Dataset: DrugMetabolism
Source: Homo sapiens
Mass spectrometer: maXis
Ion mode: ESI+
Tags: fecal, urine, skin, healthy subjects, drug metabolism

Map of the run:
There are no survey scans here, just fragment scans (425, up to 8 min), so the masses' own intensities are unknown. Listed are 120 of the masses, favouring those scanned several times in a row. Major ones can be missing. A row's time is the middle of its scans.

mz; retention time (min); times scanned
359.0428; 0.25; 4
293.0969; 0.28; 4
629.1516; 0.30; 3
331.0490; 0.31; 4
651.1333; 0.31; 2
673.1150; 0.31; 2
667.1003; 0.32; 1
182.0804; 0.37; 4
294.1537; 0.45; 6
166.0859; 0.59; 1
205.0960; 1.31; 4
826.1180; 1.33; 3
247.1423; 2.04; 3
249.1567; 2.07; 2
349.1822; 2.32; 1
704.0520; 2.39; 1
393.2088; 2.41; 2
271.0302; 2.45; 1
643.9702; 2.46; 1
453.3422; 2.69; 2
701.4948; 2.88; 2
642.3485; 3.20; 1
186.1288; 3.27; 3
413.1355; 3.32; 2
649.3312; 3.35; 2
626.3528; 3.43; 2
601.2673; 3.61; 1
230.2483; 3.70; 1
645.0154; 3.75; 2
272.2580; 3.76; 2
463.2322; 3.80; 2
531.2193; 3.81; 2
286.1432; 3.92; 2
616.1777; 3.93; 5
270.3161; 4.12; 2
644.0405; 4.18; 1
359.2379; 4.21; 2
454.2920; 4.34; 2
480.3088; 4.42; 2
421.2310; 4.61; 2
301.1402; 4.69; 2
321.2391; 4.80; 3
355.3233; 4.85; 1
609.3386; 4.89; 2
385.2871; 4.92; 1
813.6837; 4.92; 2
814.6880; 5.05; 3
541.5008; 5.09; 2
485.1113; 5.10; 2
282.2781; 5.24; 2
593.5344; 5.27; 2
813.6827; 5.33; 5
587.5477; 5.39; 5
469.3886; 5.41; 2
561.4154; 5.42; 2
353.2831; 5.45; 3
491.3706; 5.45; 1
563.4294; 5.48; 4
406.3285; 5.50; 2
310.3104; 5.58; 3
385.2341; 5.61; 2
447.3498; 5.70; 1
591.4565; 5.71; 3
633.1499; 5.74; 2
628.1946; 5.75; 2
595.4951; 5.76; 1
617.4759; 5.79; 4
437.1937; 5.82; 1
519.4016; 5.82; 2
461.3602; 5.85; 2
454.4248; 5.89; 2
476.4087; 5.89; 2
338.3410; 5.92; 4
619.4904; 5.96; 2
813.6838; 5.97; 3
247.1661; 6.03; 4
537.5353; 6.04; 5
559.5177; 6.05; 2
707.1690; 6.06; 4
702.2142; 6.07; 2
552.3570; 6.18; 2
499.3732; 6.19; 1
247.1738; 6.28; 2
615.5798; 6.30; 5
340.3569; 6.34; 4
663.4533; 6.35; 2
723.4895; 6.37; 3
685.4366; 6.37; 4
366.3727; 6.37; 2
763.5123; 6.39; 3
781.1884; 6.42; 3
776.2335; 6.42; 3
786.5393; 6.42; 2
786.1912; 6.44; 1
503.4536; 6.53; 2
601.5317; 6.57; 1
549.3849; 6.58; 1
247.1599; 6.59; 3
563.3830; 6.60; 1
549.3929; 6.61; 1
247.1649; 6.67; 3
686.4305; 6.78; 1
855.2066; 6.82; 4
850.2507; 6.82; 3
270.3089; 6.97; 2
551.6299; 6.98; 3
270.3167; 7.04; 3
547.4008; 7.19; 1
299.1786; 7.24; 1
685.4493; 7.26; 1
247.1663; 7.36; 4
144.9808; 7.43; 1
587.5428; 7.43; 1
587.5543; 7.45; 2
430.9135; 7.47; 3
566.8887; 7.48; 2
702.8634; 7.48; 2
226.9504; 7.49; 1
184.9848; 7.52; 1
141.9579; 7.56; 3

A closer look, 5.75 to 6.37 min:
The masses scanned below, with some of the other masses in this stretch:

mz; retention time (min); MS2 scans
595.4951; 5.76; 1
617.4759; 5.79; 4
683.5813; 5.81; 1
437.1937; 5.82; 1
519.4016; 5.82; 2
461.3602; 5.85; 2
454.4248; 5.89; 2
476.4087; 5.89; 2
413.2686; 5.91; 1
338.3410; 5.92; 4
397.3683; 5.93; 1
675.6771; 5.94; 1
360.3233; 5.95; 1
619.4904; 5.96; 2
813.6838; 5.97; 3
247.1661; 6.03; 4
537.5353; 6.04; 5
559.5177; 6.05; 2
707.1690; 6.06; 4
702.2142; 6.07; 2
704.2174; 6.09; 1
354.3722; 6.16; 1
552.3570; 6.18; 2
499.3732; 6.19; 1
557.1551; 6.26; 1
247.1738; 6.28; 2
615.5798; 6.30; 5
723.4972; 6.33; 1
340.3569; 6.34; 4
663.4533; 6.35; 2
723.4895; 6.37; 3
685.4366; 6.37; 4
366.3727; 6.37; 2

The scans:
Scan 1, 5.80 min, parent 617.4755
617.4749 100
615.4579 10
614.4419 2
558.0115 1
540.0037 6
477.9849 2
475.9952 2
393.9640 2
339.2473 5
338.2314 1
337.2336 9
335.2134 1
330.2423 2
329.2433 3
Ion formula probably C36H66NaO6+. A better scan would help confirm this.

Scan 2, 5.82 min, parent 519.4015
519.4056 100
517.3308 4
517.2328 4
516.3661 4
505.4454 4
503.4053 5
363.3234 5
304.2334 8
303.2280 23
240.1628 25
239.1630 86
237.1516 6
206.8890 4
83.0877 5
Ion formula probably C32H55O5+. A better scan would help confirm this.
Peaks: 239.1630: C14H23O3+; 303.2280: C20H31O2+; 363.3234: C24H43O2+; 519.4056: C32H55O5+ (precursor)

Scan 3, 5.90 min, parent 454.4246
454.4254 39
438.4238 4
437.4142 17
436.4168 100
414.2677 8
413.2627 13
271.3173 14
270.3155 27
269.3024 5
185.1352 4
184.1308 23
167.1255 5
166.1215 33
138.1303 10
The ion is C28H56NO3+. A better scan would help confirm this.
Peaks: 166.1215: C10H16NO+; 184.1308: C10H18NO2+; 270.3155: C18H40N+; 436.4168: C28H54NO2+ loss of H2O; 454.4254: C28H56NO3+ (precursor)

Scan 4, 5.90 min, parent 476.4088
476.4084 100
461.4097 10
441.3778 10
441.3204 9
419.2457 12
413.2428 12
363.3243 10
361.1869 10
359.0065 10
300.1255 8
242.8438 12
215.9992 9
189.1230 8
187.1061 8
The ion is C28H55NNaO3+. Another ion of the same compound would help confirm this.

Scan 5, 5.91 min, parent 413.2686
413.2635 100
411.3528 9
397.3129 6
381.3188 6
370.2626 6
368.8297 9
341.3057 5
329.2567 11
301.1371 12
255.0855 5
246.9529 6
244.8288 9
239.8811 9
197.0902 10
Ion formula probably C24H38NaO4+. A better scan would help confirm this.

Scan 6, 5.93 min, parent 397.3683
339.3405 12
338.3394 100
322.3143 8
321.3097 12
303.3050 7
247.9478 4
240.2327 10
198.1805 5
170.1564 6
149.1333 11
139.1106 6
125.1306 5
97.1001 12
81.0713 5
Small ions: 149.1333 C11H17+, 97.1001 C7H13+. No confident formula. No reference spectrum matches.

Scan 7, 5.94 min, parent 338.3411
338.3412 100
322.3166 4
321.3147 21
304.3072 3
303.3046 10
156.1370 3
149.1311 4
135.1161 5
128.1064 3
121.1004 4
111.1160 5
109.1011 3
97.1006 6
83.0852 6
[M+H]+ of FA 22:1 amide, C22H43NO; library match, given at the level the spectrum supports.
Peaks: 83.0852: C6H11+; 97.1006: C7H13+; 109.1011: C8H13+; 111.1160: C8H15+; 121.1004: C9H13+; 128.1064: C7H14NO+; 135.1161: C10H15+; 149.1311: C11H17+; 156.1370: C9H18NO+; 303.3046: C22H39+ loss of H2O + NH3; 321.3147: C22H41O+ loss of NH3; 338.3412: C22H44NO+ (precursor)

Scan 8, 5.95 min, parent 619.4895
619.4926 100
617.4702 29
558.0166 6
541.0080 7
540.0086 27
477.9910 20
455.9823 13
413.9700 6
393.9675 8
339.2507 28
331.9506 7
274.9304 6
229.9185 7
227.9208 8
Ion formula probably C38H67O6+. A better scan would help confirm this.

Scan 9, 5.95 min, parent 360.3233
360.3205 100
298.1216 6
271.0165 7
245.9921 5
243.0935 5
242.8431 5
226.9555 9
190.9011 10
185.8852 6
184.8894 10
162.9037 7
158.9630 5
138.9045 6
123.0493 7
Elutes with scan 7, and together they fit one molecule, C22H43NO, as [M+H]+ there and [M+Na]+ here. So this ion is probably C22H43NNaO+.

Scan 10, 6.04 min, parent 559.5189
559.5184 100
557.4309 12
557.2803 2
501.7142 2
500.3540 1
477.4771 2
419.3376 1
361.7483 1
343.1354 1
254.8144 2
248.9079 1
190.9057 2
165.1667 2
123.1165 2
Ion formula probably C34H68N2NaO2+. Another ion of the same compound would help confirm this.

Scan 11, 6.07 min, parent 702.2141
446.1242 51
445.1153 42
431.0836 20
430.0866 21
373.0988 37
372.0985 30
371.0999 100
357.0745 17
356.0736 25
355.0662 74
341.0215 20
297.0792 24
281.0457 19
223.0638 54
Reads as siloxane background ion.

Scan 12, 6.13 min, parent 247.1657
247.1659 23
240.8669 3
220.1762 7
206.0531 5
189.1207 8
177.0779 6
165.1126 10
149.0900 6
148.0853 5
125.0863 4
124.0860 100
Ion formula probably C12H19N6+. A better scan would help confirm this.
Peaks: 124.0860: C6H10N3+; 148.0853: C8H10N3+ loss of C4H9N3; 165.1126: C8H13N4+ loss of C4H6N2; 247.1659: C12H19N6+ (precursor)

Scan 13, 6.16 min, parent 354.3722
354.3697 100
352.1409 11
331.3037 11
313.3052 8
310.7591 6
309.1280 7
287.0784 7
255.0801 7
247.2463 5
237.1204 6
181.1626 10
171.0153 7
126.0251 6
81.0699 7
Ion formula probably C23H48NO+. A better scan would help confirm this.

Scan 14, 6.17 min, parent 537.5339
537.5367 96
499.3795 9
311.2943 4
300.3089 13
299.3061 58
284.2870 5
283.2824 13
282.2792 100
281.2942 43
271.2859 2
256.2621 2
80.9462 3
[M+H]+ of C34H68N2O2; a weak lead is N-[2-(hexadecanoylamino)ethyl]hexadecanamide, CCCCCCCCCCCCCCCC(=O)NCCNC(=O)CCCCCCCCCCCCCCC or something close to it.
Peaks: 281.2942: C18H37N2+; 282.2792: C18H36NO+; 299.3061: C18H39N2O+; 537.5367: C34H69N2O2+ (precursor)

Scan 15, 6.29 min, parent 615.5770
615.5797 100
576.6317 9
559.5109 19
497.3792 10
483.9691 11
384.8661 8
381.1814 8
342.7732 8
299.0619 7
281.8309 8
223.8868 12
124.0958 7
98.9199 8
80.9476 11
Ion formula probably C38H76N2NaO2+. Another ion of the same compound would help confirm this.

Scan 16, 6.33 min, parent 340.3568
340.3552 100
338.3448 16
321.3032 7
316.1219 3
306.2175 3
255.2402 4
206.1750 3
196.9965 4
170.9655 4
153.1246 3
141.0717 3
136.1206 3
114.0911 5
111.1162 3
Ion formula probably C22H46NO+. A better scan would help confirm this.

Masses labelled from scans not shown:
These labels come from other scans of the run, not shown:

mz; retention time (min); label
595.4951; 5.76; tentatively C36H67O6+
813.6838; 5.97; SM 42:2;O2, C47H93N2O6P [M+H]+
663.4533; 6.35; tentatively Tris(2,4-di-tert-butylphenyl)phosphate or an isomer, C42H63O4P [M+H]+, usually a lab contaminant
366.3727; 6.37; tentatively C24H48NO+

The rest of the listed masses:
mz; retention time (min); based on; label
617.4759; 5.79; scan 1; tentatively C36H66NaO6+
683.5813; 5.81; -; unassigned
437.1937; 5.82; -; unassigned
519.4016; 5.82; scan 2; tentatively C32H55O5+
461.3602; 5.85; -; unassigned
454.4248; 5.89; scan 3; probably C28H56NO3+
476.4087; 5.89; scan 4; probably C28H55NNaO3+
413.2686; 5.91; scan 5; tentatively C24H38NaO4+
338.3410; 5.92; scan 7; putatively FA 22:1 amide, C22H43NO [M+H]+, usually a lab contaminant
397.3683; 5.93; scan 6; unassigned
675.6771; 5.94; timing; probably [2M+H]+ of the molecule that gives 338.3410 (putatively FA 22:1 amide), usually a lab contaminant
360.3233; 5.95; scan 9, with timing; probably [M+Na]+ of the molecule that gives 338.3410 (putatively FA 22:1 amide), usually a lab contaminant
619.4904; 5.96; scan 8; tentatively C38H67O6+
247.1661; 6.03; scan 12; tentatively C12H19N6+
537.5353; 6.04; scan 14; tentatively N-[2-(hexadecanoylamino)ethyl]hexadecanamide or an isomer, C34H68N2O2 [M+H]+, usually a lab contaminant
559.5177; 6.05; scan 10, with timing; probably [M+Na]+ of the molecule that gives 537.5353 (tentatively N-[2-(hexadecanoylamino)ethyl]hexadecanamide or an isomer), usually a lab contaminant
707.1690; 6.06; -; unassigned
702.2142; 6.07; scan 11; probably a siloxane background ion
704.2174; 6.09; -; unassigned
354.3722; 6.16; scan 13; tentatively C23H48NO+
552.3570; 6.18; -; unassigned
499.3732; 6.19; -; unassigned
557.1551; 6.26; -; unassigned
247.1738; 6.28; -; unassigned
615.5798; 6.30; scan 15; tentatively C38H76N2NaO2+
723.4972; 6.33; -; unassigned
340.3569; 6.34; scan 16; tentatively C22H46NO+
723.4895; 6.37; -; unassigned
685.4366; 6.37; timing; probably [M+Na]+ of the molecule that gives 663.4533 (tentatively Tris(2,4-di-tert-butylphenyl)phosphate or an isomer), usually a lab contaminant

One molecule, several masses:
- At 5.92 min, 3 masses probably come from one molecule, putatively FA 22:1 amide (C22H43NO), usually a lab contaminant: 338.3410 [M+H]+, 360.3233 [M+Na]+ and 675.6771 [2M+H]+.
- At 6.04 min, 2 masses probably come from one molecule, tentatively N-[2-(hexadecanoylamino)ethyl]hexadecanamide or an isomer (C34H68N2O2), usually a lab contaminant: 537.5353 [M+H]+ and 559.5177 [M+Na]+.
- At 6.35 min, 2 masses probably come from one molecule, tentatively Tris(2,4-di-tert-butylphenyl)phosphate or an isomer (C42H63O4P), usually a lab contaminant: 663.4533 [M+H]+ and 685.4366 [M+Na]+.